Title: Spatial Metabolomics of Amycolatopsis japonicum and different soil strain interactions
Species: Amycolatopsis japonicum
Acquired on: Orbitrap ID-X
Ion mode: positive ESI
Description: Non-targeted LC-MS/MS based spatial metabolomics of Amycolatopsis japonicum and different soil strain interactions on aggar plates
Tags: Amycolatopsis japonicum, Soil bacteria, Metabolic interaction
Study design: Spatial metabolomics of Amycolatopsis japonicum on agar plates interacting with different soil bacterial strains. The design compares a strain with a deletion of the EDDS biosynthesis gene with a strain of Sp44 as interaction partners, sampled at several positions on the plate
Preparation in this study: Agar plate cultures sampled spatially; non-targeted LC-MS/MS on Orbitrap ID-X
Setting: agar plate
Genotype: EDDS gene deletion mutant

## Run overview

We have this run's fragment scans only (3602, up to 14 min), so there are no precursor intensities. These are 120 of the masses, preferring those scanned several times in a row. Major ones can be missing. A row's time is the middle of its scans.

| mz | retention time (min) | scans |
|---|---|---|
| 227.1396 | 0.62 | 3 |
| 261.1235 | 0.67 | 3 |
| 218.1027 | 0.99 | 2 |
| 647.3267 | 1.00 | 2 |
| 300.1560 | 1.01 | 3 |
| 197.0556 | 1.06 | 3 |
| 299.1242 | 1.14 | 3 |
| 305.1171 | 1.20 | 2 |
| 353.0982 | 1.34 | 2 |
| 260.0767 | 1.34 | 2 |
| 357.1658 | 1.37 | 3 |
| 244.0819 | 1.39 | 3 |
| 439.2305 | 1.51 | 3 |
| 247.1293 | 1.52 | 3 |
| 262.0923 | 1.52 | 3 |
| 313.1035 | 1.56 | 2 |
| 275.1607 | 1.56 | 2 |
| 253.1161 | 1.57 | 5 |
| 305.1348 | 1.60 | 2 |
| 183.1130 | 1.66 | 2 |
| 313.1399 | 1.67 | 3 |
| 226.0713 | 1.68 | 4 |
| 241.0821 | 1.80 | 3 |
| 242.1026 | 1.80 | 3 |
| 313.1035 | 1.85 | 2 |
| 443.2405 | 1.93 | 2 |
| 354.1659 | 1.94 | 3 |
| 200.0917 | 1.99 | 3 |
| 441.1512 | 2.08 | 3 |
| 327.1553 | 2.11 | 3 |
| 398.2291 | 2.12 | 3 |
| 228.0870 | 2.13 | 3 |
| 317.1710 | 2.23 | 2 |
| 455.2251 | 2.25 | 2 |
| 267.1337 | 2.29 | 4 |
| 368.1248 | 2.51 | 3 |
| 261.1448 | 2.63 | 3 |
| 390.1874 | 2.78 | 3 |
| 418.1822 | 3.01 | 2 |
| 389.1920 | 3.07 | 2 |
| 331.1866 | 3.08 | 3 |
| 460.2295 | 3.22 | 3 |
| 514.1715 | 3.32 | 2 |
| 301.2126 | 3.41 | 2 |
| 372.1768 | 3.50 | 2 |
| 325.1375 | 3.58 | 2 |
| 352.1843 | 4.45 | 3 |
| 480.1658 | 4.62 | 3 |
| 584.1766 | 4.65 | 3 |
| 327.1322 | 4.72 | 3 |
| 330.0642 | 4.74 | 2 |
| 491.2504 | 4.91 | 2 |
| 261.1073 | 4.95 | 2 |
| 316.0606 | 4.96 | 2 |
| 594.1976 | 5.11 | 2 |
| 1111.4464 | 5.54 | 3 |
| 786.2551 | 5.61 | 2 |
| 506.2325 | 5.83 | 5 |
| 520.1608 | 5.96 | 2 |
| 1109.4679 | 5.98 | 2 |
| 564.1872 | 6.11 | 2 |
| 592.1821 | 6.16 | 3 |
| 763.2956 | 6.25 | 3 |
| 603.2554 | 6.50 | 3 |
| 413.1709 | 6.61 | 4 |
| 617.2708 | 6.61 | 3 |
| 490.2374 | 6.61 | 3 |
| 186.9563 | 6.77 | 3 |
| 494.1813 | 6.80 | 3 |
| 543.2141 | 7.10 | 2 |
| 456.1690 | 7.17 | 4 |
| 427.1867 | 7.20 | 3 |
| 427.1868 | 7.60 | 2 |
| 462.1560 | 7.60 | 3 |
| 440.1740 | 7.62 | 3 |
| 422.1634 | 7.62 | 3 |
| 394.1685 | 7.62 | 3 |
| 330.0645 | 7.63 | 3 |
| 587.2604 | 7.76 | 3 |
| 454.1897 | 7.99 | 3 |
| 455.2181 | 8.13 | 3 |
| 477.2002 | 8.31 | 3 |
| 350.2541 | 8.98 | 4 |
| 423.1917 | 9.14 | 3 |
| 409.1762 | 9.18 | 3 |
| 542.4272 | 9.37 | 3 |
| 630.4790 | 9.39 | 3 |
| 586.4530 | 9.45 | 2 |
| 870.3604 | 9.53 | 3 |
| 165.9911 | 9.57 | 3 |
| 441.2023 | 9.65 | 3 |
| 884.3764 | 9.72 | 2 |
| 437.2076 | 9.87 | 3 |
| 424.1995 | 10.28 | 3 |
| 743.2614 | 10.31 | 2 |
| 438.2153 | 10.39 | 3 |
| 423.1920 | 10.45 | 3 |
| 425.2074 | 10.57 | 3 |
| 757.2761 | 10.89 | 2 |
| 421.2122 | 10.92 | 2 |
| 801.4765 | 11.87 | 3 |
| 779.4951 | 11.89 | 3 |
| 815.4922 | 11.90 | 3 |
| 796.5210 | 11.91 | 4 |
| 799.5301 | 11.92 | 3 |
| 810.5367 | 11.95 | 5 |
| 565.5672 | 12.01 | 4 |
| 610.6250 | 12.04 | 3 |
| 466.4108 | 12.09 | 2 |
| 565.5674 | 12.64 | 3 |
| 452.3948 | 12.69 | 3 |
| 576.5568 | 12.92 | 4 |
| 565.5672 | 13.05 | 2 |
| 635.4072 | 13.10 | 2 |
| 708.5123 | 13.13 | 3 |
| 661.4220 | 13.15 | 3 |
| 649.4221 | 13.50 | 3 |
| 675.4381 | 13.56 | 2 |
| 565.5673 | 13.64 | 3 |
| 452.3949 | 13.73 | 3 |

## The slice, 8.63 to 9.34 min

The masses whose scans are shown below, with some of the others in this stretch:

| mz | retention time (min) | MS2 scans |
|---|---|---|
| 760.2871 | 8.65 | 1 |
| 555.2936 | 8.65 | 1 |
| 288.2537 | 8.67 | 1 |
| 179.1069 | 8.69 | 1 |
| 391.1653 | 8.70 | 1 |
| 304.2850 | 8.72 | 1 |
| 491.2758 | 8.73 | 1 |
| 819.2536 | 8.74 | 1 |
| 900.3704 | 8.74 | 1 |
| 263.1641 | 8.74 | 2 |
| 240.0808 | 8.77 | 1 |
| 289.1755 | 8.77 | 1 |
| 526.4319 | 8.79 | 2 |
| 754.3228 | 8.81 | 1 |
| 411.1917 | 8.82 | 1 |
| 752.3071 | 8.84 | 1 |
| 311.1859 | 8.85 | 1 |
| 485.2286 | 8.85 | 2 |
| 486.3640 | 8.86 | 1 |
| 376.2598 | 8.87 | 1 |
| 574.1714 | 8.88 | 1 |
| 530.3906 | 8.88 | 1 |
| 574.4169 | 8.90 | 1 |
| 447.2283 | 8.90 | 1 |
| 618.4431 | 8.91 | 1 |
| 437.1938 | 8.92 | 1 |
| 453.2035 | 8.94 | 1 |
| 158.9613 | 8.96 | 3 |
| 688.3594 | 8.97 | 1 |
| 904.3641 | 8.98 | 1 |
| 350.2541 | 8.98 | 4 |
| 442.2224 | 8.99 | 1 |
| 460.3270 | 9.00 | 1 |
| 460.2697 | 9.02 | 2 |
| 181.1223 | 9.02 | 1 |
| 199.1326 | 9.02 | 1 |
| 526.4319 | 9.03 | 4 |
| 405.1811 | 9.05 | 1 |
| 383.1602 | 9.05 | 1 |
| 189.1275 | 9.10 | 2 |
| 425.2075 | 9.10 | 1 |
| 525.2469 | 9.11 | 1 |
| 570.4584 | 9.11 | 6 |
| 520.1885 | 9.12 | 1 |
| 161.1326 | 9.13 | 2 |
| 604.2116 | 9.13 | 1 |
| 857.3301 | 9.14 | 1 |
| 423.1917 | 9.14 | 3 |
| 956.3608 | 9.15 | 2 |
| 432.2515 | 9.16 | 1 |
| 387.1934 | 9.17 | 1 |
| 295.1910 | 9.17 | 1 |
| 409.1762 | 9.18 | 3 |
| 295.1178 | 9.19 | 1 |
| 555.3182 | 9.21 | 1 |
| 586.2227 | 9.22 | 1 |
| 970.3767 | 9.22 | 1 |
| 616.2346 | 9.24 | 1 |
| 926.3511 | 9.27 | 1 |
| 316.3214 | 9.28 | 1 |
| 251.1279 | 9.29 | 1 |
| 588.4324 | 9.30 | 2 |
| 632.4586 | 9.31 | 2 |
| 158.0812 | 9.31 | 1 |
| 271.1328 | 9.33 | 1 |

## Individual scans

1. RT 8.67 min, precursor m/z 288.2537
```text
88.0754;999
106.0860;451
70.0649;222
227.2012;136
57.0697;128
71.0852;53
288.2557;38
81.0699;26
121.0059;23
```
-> Level 2: Lauryl diethanolamide | C16H33NO3 | [M+H]+ | CCCCCCCCCCCC(=O)N(CCO)CCO The spectrum does not place double bonds or branches. Belongs to Fatty Acyls.
Fragment ions:
- m/z 57.0697 C4H9+
- m/z 70.0649 C4H8N+
- m/z 71.0852 C5H11+
- m/z 81.0699 C6H9+
- m/z 88.0754 C4H10NO+
- m/z 106.0860 C4H12NO2+
- m/z 227.2012 C14H27O2+ (C2H7NO lost)
- m/z 288.2557 precursor

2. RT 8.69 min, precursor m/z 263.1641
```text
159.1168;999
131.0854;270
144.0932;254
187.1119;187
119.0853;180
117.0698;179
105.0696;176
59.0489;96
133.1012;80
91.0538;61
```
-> Ion formula C16H23O3+; adduct and structure open.
Fragment ions:
- m/z 59.0489 C3H7O+
- m/z 91.0538 C7H7+
- m/z 105.0696 C8H9+
- m/z 117.0698 C9H9+
- m/z 119.0853 C9H11+
- m/z 131.0854 C10H11+
- m/z 133.1012 C10H13+
- m/z 144.0932 C11H12+•
- m/z 159.1168 C12H15+
- m/z 187.1119 C13H15O+ (C3H8O2 lost)

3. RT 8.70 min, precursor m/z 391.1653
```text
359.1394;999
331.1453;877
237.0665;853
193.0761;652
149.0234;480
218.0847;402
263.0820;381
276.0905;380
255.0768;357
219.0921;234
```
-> Tentative composition C23H23N2O4+.
Fragment ions:
- m/z 149.0234 C8H5O3+
- m/z 193.0761 C13H9N2+
- m/z 218.0847 C15H10N2+•
- m/z 219.0921 C15H11N2+
- m/z 237.0665 C14H9N2O2+
- m/z 255.0768 C14H11N2O3+
- m/z 263.0820 C16H11N2O2+
- m/z 359.1394 C22H19N2O3+ (CH4O lost)

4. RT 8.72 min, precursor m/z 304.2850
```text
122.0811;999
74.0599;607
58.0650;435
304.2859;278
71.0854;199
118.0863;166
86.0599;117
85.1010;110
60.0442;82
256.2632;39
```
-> Ion formula C17H38NO3+; adduct and structure open.
Fragment ions:
- m/z 58.0650 C3H8N+
- m/z 60.0442 C2H6NO+
- m/z 71.0854 C5H11+
- m/z 74.0599 C3H8NO+
- m/z 85.1010 C6H13+
- m/z 86.0599 C4H8NO+
- m/z 118.0863 C5H12NO2+
- m/z 122.0811 C4H12NO3+
- m/z 304.2859 precursor

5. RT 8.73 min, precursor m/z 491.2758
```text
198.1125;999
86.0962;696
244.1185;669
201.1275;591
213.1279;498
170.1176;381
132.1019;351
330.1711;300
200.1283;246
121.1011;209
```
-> By mass alone: 170.1176 C9H16NO2+, 132.1019 C6H14NO2+, 121.1011 C9H13+, 86.0962 C5H12N+. Often a marker: 86.0962 (leucine or isoleucine immonium); isomers are possible.

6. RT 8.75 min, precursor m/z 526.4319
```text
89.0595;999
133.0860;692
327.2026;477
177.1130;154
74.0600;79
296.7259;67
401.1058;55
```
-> Ion C27H60NO8+, likely [M+NH4]+ of C27H56O8; structure open. Class: Organooxygen compounds.
Chance of each structure for C27H56O8 [M+NH4]+:
- 19% CCCCCCCCCCCCCOCCOCCOCCOCCOCCOCCOCCO
- 10% CCCCCCCCCCCC(C)OCCOCCOCCOCCOCCOCCOCCO (in silico)
- 71% something else

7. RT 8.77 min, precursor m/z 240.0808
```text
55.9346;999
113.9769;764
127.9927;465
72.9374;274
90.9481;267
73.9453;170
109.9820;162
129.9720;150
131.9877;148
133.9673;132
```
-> Reads as iron adduct ion (FeC11H20O2+).

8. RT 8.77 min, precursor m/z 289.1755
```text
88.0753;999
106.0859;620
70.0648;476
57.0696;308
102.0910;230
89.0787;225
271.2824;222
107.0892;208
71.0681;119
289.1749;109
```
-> By mass alone: 106.0859 C4H12NO2+, 102.0910 C5H12NO+, 88.0753 C4H10NO+, 70.0648 C4H8N+, 57.0696 C4H9+. Often a marker: 70.0648 (proline immonium); isomers are possible. Candidate ion formulas, none certain: C13H25N2O5+ 0.37.

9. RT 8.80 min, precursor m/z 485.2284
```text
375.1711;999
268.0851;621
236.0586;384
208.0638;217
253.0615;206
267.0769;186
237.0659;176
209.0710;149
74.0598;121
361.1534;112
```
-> By mass alone: 74.0598 C3H8NO+.

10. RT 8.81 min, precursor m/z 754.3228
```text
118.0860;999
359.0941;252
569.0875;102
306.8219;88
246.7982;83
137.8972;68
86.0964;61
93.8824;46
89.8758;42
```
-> By mass alone: 118.0860 C5H12NO2+, 86.0964 C5H12N+. Candidate ion formulas, none certain: C43H48NO11+ 0.40.

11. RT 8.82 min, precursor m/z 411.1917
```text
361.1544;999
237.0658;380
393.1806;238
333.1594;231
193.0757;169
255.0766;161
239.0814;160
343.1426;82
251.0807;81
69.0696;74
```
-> [M+H]+ of C23H26N2O5; a weak lead is COC(=O)C(CCCC(C)C)C(O)c1cccc2nc3c(C(=O)O)cccc3nc12 or something close to it. Class: Diazanaphthalenes.
Fragment ions:
- m/z 69.0696 C5H9+
- m/z 193.0757 C13H9N2+
- m/z 237.0658 C14H9N2O2+
- m/z 239.0814 C14H11N2O2+
- m/z 251.0807 C15H11N2O2+
- m/z 255.0766 C14H11N2O3+
- m/z 333.1594 C21H21N2O2+ (C2H6O3 lost)
- m/z 361.1544 C22H21N2O3+
- m/z 393.1806 C23H25N2O4+ (H2O lost)
Chance of each structure for C23H26N2O5 [M+H]+:
- 26% COC(=O)C(CCCC(C)C)C(O)c1cccc2nc3c(C(=O)O)cccc3nc12
- 12% Streptophenazine C, COC(=O)C(c1cccc2nc3c(C(=O)O)cccc3nc12)C(O)CCCC(C)C
- 5% CCCCCC(C(=O)OC)C(O)c1cccc2nc3c(C(=O)OC)cccc3nc12
- 57% something else

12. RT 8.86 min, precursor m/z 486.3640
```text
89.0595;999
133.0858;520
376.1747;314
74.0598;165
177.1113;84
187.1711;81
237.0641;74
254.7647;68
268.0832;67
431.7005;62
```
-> Ion C23H52NO9+, likely [M+NH4]+ of C23H48O9; structure open. Class: Organooxygen compounds.
Fragment ions:
- m/z 89.0595 C4H9O2+
- m/z 133.0858 C6H13O3+
- m/z 177.1113 C8H17O4+
Chance of each structure for C23H48O9 [M+NH4]+:
- 51% CCCCCCCOCCOCCOCCOCCOCCOCCOCCOCCO
- 7% CCC(C)CCCOCCOCCOCCOCCOCCOCCOCCOCCO
- 42% something else

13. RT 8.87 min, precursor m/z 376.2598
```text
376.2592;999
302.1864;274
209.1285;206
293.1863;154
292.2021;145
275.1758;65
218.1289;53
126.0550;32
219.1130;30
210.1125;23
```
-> Ion formula C21H34N3O3+; adduct and structure open. Class: Benzene and substituted derivatives.
Fragment ions:
- m/z 126.0550 C6H8NO2+
- m/z 209.1285 C11H17N2O2+
- m/z 210.1125 C11H16NO3+
- m/z 218.1289 C12H16N3O+
- m/z 219.1130 C12H15N2O2+
- m/z 275.1758 C16H23N2O2+
- m/z 292.2021 C16H26N3O2+ (C5H8O lost)
- m/z 293.1863 C16H25N2O3+ (C5H9N lost)
- m/z 302.1864 C17H24N3O2+ (C4H10O lost)
- m/z 376.2592 precursor

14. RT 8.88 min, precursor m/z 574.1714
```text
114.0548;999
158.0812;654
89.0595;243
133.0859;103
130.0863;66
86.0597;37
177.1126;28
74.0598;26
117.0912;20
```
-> Candidate ion formulas, none certain: C31H28NO10+ 0.82. If C31H28NO10+: assigned product ions: 158.0812 C7H12NO3+, 133.0859 C6H13O3+, 130.0863 C6H12NO2+, 114.0548 C5H8NO2+, 89.0595 C4H9O2+.

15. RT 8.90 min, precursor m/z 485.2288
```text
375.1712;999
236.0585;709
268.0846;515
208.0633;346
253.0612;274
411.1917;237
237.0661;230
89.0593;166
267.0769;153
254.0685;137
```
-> Candidate ion formulas, none certain: C26H33N2O7+ 0.75. If right, neutral C26H32N2O7, [M+H]+. If C26H33N2O7+: fragment formulas: 411.1917 C23H27N2O5+, 375.1712 C23H23N2O3+, 267.0769 C15H11N2O3+, 253.0612 C14H9N2O3+, 237.0661 C14H9N2O2+.

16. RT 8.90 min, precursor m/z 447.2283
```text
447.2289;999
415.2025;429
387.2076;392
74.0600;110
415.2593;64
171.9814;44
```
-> Tentative composition C27H31N2O4+.
Fragment ions:
- m/z 74.0600 C3H8NO+
- m/z 387.2076 C25H27N2O2+ (C2H4O2 lost)
- m/z 415.2025 C26H27N2O3+ (CH4O lost)
- m/z 447.2289 precursor

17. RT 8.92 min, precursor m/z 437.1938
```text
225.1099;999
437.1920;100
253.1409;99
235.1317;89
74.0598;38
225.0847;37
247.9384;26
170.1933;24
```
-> Tentative composition C24H30NaO6+.
Fragment ions:
- m/z 225.1099 C10H18NaO4+
- m/z 253.1409 C12H22NaO4+
- m/z 437.1920 precursor
Chance of each structure for C24H30O6 [M+Na]+:
- 14% Eplerenone, COC(=O)C1CC2=CC(=O)CCC2(C)C23OC2CC2(C)C(CCC24CCC(=O)O4)C13
- 86% something else

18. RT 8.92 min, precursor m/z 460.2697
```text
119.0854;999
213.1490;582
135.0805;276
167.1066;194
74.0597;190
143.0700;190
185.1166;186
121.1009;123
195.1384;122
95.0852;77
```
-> Ion formula C26H38NO6+; adduct and structure open.
Fragment ions:
- m/z 95.0852 C7H11+
- m/z 119.0854 C9H11+
- m/z 121.1009 C9H13+
- m/z 135.0805 C9H11O+
- m/z 143.0700 C7H11O3+
- m/z 167.1066 C10H15O2+
- m/z 185.1166 C10H17O3+
- m/z 195.1384 C12H19O2+
- m/z 213.1490 C12H21O3+

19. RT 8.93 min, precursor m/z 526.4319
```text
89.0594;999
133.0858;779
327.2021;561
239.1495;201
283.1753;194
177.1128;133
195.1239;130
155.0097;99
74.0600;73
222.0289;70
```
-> Ion C27H60NO8+, likely [M+NH4]+ of C27H56O8; structure open. Class: Organooxygen compounds.
Fragment ions:
- m/z 239.1495 C10H23O6+
- m/z 283.1753 C12H27O7+
- m/z 327.2021 C14H31O8+
Chance of each structure for C27H56O8 [M+NH4]+:
- 18% CCCCCCCCCCCCCOCCOCCOCCOCCOCCOCCOCCO
- 6% CCCCCCCCCCCC(C)OCCOCCOCCOCCOCCOCCOCCO (in silico)
- 76% something else

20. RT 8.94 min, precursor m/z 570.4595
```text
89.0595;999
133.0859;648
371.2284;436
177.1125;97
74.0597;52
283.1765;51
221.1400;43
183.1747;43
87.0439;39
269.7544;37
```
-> Ion C29H64NO9+, likely [M+NH4]+ of C29H60O9; structure open. Class: Organooxygen compounds.
Fragment ions:
- m/z 89.0595 C4H9O2+
- m/z 133.0859 C6H13O3+
- m/z 177.1125 C8H17O4+
- m/z 183.1747 C12H23O+
- m/z 371.2284 C16H35O9+
Chance of each structure for C29H60O9 [M+NH4]+:
- 26% CCCCCCCCCCCC(C)OCCOCCOCCOCCOCCOCCOCCOCCO
- 14% CCCCCCCCCCCCCOCCOCCOCCOCCOCCOCCOCCOCCO
- 4% CCCCCCCCCCC(CC)OCCOCCOCCOCCOCCOCCOCCOCCO (in silico)
- 3% CCCCCCC(CCCCCC)OCCOCCOCCOCCOCCOCCOCCOCCO (in silico)
- 53% something else

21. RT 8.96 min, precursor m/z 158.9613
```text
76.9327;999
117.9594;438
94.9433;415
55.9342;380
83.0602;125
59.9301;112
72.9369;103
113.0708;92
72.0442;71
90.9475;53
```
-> Reads as salt cluster ion.

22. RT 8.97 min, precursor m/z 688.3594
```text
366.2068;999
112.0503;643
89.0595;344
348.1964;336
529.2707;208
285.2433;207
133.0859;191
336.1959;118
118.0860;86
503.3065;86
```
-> By mass alone: 133.0859 C6H13O3+, 118.0860 C5H12NO2+, 112.0503 C4H6N3O+, 89.0595 C4H9O2+. Often a marker: 133.0859 (polyethylene glycol unit), 89.0595 (polyethylene glycol unit); isomers are possible.

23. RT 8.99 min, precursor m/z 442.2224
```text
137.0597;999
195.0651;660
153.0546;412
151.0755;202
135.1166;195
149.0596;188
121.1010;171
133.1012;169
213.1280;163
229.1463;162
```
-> Ion C25H32NO6+, likely [M+H]+ of C25H31NO6; structure open.
Fragment ions:
- m/z 121.1010 C9H13+
- m/z 133.1012 C10H13+
- m/z 135.1166 C10H15+
- m/z 137.0597 C8H9O2+
- m/z 149.0596 C9H9O2+
- m/z 151.0755 C9H11O2+
- m/z 153.0546 C8H9O3+
- m/z 195.0651 C10H11O4+
- m/z 213.1280 C15H17O+
- m/z 229.1463 C15H19NO+•

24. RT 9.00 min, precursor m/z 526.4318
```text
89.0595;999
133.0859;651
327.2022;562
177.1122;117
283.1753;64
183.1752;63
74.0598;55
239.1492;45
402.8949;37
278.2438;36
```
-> Ion C27H60NO8+, likely [M+NH4]+ of C27H56O8; structure open. Class: Organooxygen compounds.
Fragment ions:
- m/z 183.1752 C12H23O+
- m/z 239.1492 C10H23O6+
- m/z 283.1753 C12H27O7+
- m/z 327.2022 C14H31O8+
Chance of each structure for C27H56O8 [M+NH4]+:
- 19% CCCCCCCCCCCCCOCCOCCOCCOCCOCCOCCOCCO
- 10% CCCCCCCCCCCC(C)OCCOCCOCCOCCOCCOCCOCCO (in silico)
- 71% something else

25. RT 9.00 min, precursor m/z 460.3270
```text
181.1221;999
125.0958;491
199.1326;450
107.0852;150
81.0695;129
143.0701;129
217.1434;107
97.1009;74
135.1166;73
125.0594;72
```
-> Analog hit: Bonactin | CCC(O)CC1CCC(C(C)C(=O)OC(C)CC2CCC(C(C)C(=O)O)O2)O1 | [M+NH4]+ | delta +42.0470 | +C3H6. So [M+NH4]+ of C24H42O7. The link is tentative.
Fragment ions:
- m/z 81.0695 C6H9+
- m/z 97.1009 C7H13+
- m/z 107.0852 C8H11+
- m/z 125.0594 C7H9O2+
- m/z 125.0958 C8H13O+
- m/z 135.1166 C10H15+
- m/z 143.0701 C7H11O3+
- m/z 181.1221 C11H17O2+
- m/z 199.1326 C11H19O3+
- m/z 217.1434 C11H21O4+

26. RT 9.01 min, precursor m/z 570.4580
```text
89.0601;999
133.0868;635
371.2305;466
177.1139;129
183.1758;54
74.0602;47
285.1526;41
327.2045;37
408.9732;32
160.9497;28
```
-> Tentative composition C29H64NO9+. This spectrum alone may not be enough to confirm it.
Fragment ions:
- m/z 89.0601 C4H9O2+
- m/z 133.0868 C6H13O3+
- m/z 177.1139 C11H15NO+•

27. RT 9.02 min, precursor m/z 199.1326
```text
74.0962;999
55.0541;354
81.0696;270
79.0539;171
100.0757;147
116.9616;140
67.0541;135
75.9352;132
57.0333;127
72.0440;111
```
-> By mass alone: 81.0696 C6H9+, 79.0539 C6H7+, 74.0962 C4H12N+, 67.0541 C5H7+, 57.0333 C3H5O+, 55.0541 C4H7+.

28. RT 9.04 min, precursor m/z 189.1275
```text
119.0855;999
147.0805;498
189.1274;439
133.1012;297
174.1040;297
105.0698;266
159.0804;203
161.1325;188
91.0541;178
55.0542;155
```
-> Ion formula C13H17O+; adduct and structure open.
Fragment ions:
- m/z 55.0542 C4H7+
- m/z 91.0541 C7H7+ (C6H10O lost)
- m/z 105.0698 C8H9+ (C5H8O lost)
- m/z 119.0855 C9H11+ (C4H6O lost)
- m/z 133.1012 C10H13+ (C3H4O lost)
- m/z 147.0805 C10H11O+ (C3H6 lost)
- m/z 159.0804 C11H11O+ (C2H6 lost)
- m/z 161.1325 C12H17+ (CO lost)
- m/z 174.1040 C12H14O+•
- m/z 189.1274 precursor

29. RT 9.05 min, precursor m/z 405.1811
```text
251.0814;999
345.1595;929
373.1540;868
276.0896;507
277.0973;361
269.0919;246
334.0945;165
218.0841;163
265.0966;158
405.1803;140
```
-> Ion C24H25N2O4+, likely [M+H]+ of C24H24N2O4; structure open. Class: Diazanaphthalenes.
Fragment ions:
- m/z 218.0841 C15H10N2+•
- m/z 251.0814 C15H11N2O2+
- m/z 265.0966 C16H13N2O2+
- m/z 269.0919 C15H13N2O3+
- m/z 276.0896 C17H12N2O2+•
- m/z 277.0973 C17H13N2O2+
- m/z 334.0945 C19H14N2O4+•
- m/z 345.1595 C22H21N2O2+ (C2H4O2 lost)
- m/z 373.1540 C23H21N2O3+ (CH4O lost)
- m/z 405.1803 precursor

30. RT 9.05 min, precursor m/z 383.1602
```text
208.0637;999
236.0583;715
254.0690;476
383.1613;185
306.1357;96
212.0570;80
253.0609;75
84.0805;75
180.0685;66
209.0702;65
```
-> Tentative composition C21H23N2O5+. Class: Diazanaphthalenes.
Fragment ions:
- m/z 84.0805 C5H10N+
- m/z 208.0637 C13H8N2O+•
- m/z 209.0702 C13H9N2O+
- m/z 236.0583 C14H8N2O2+•
- m/z 253.0609 C14H9N2O3+
- m/z 254.0690 C14H10N2O3+•
- m/z 383.1613 precursor
Chance of each structure for C21H22N2O5 [M+H]+:
- 10% CCCCC(C(=O)O)C(O)c1cccc2nc3c(C(=O)OC)cccc3nc12 (in silico)
- 90% something else

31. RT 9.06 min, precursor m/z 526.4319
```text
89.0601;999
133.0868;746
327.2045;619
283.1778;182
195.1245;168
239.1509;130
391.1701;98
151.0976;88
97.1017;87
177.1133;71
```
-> Ion C27H60NO8+, likely [M+NH4]+ of C27H56O8; structure open. Class: Organooxygen compounds.
Fragment ions:
- m/z 97.1017 C7H13+
- m/z 195.1245 C11H17NO2+•
- m/z 239.1509 C13H21NO3+•
Chance of each structure for C27H56O8 [M+NH4]+:
- 18% CCCCCCCCCCCCCOCCOCCOCCOCCOCCOCCOCCO
- 6% CCCCCCCCCCCC(C)OCCOCCOCCOCCOCCOCCOCCO (in silico)
- 76% something else

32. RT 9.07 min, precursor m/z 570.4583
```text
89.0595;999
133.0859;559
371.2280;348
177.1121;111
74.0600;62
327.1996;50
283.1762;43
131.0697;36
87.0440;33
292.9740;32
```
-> Ion C29H64NO9+, likely [M+NH4]+ of C29H60O9; structure open. Class: Organooxygen compounds.
Fragment ions:
- m/z 89.0595 C4H9O2+
- m/z 133.0859 C6H13O3+
- m/z 177.1121 C8H17O4+
- m/z 371.2280 C16H35O9+
Chance of each structure for C29H60O9 [M+NH4]+:
- 26% CCCCCCCCCCCC(C)OCCOCCOCCOCCOCCOCCOCCOCCO
- 14% CCCCCCCCCCCCCOCCOCCOCCOCCOCCOCCOCCOCCO
- 4% CCCCCCCCCCC(CC)OCCOCCOCCOCCOCCOCCOCCOCCO (in silico)
- 3% CCCCCCC(CCCCCC)OCCOCCOCCOCCOCCOCCOCCOCCO (in silico)
- 53% something else

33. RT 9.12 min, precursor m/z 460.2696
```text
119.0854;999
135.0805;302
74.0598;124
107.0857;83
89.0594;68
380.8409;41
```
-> Tentative composition C26H38NO6+. This scan alone may not settle the call.
Fragment ions:
- m/z 74.0598 C3H8NO+
- m/z 107.0857 C8H11+
- m/z 119.0854 C9H11+
- m/z 135.0805 C9H11O+

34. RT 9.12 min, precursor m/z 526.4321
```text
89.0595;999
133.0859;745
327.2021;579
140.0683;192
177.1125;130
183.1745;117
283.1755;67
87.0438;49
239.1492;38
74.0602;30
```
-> Ion C27H60NO8+, likely [M+NH4]+ of C27H56O8; structure open. Class: Organooxygen compounds.
Fragment ions:
- m/z 87.0438 C4H7O2+
- m/z 183.1745 C12H23O+
- m/z 283.1755 C12H27O7+
- m/z 327.2021 C14H31O8+
Chance of each structure for C27H56O8 [M+NH4]+:
- 19% CCCCCCCCCCCCCOCCOCCOCCOCCOCCOCCOCCO
- 10% CCCCCCCCCCCC(C)OCCOCCOCCOCCOCCOCCOCCO (in silico)
- 71% something else

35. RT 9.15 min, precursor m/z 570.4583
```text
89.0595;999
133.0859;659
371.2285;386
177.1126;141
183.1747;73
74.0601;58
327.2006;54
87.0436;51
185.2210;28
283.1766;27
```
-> Ion C29H64NO9+, likely [M+NH4]+ of C29H60O9; structure open. Class: Organooxygen compounds.
Fragment ions:
- m/z 87.0436 C4H7O2+
- m/z 89.0595 C4H9O2+
- m/z 133.0859 C6H13O3+
- m/z 177.1126 C8H17O4+
- m/z 183.1747 C12H23O+
- m/z 327.2006 C14H31O8+
- m/z 371.2285 C16H35O9+
Chance of each structure for C29H60O9 [M+NH4]+:
- 26% CCCCCCCCCCCC(C)OCCOCCOCCOCCOCCOCCOCCOCCO
- 14% CCCCCCCCCCCCCOCCOCCOCCOCCOCCOCCOCCOCCO
- 4% CCCCCCCCCCC(CC)OCCOCCOCCOCCOCCOCCOCCOCCO (in silico)
- 3% CCCCCCC(CCCCCC)OCCOCCOCCOCCOCCOCCOCCOCCO (in silico)
- 53% something else

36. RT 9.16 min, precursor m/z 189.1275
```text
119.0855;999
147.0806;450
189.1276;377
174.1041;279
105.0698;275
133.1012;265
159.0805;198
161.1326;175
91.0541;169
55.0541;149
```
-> Ion formula C13H17O+; adduct and structure open.
Fragment ions:
- m/z 55.0541 C4H7+
- m/z 91.0541 C7H7+ (C6H10O lost)
- m/z 105.0698 C8H9+ (C5H8O lost)
- m/z 119.0855 C9H11+ (C4H6O lost)
- m/z 133.1012 C10H13+ (C3H4O lost)
- m/z 147.0806 C10H11O+ (C3H6 lost)
- m/z 159.0805 C11H11O+ (C2H6 lost)
- m/z 161.1326 C12H17+ (CO lost)
- m/z 174.1041 C12H14O+•
- m/z 189.1276 precursor

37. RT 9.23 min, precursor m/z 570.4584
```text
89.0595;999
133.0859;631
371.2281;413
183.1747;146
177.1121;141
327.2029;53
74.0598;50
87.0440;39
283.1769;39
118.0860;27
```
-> Ion C29H64NO9+, likely [M+NH4]+ of C29H60O9; structure open. Class: Organooxygen compounds.
Fragment ions:
- m/z 89.0595 C4H9O2+
- m/z 133.0859 C6H13O3+
- m/z 177.1121 C8H17O4+
- m/z 183.1747 C12H23O+
- m/z 371.2281 C16H35O9+
Chance of each structure for C29H60O9 [M+NH4]+:
- 26% CCCCCCCCCCCC(C)OCCOCCOCCOCCOCCOCCOCCOCCO
- 14% CCCCCCCCCCCCCOCCOCCOCCOCCOCCOCCOCCOCCO
- 4% CCCCCCCCCCC(CC)OCCOCCOCCOCCOCCOCCOCCOCCO (in silico)
- 3% CCCCCCC(CCCCCC)OCCOCCOCCOCCOCCOCCOCCOCCO (in silico)
- 53% something else

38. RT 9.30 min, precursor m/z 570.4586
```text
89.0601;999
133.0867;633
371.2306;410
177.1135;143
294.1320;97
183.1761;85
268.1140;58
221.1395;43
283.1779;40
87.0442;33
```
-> Tentative composition C29H64NO9+. This spectrum alone may not be enough to confirm it.
Fragment ions:
- m/z 89.0601 C4H9O2+
- m/z 133.0867 C6H13O3+

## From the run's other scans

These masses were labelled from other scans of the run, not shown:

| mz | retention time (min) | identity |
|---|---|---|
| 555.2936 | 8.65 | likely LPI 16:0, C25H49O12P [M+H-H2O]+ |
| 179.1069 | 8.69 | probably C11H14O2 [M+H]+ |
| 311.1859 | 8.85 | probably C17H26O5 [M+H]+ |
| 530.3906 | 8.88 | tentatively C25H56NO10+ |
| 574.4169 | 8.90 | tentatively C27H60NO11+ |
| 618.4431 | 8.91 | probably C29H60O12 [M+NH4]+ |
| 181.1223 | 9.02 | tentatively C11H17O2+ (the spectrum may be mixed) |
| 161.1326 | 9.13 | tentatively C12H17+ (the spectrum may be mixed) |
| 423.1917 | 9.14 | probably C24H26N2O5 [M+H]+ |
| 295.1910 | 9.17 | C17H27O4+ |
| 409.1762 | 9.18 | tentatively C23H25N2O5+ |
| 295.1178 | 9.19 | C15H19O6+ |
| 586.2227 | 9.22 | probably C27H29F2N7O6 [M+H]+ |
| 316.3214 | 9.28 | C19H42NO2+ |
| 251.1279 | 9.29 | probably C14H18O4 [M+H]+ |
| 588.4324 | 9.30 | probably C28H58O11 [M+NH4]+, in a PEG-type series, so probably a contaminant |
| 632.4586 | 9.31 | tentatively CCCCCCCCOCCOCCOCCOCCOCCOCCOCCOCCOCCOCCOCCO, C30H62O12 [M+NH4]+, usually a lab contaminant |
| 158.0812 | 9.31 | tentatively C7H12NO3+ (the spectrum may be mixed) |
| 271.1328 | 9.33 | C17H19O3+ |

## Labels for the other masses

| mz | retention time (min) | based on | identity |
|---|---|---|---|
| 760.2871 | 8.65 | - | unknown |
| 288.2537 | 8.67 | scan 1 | putatively Lauryl diethanolamide or an isomer, C16H33NO3 [M+H]+, usually a lab contaminant |
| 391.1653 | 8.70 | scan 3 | tentatively C23H23N2O4+ |
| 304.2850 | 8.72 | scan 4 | C17H38NO3+ |
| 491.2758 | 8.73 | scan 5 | unknown |
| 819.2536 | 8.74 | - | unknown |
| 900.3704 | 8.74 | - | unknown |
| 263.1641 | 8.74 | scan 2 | C16H23O3+ |
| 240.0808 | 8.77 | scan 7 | probably an iron adduct ion |
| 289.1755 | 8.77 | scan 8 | unknown |
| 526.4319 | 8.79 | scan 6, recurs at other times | probably C27H56O8 [M+NH4]+ (perhaps background, or a peak's tail) |
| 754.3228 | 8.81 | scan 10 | unknown |
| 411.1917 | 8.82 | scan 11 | tentatively COC(=O)C(CCCC(C)C)C(O)c1cccc2nc3c(C(=O)O)cccc3nc12 or an isomer, C23H26N2O5 [M+H]+ |
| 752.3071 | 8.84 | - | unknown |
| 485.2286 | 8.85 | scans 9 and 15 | unknown |
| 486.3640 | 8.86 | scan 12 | probably C23H48O9 [M+NH4]+ |
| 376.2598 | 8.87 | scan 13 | C21H34N3O3+ |
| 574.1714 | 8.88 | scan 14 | unknown |
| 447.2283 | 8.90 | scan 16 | tentatively C27H31N2O4+ |
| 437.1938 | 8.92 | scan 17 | tentatively C24H30NaO6+ |
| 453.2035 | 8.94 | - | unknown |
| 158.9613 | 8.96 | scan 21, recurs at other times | probably a salt cluster ion (perhaps background, or a peak's tail) |
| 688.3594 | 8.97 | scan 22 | unknown |
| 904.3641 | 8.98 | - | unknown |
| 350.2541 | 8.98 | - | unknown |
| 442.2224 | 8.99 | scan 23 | probably C25H31NO6 [M+H]+ |
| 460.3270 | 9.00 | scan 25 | probably C24H42O7 [M+NH4]+ |
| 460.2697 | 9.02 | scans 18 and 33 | C26H38NO6+ |
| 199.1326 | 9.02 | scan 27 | unknown |
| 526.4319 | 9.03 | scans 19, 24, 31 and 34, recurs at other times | probably C27H56O8 [M+NH4]+ (perhaps background, or a peak's tail) |
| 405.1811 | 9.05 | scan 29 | probably C24H24N2O4 [M+H]+ |
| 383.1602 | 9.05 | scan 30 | tentatively C21H23N2O5+ |
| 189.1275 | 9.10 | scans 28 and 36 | C13H17O+ |
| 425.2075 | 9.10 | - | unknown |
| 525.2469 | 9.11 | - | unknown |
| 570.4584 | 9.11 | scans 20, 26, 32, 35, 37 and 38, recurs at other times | probably C29H60O9 [M+NH4]+ (perhaps background, or a peak's tail) |
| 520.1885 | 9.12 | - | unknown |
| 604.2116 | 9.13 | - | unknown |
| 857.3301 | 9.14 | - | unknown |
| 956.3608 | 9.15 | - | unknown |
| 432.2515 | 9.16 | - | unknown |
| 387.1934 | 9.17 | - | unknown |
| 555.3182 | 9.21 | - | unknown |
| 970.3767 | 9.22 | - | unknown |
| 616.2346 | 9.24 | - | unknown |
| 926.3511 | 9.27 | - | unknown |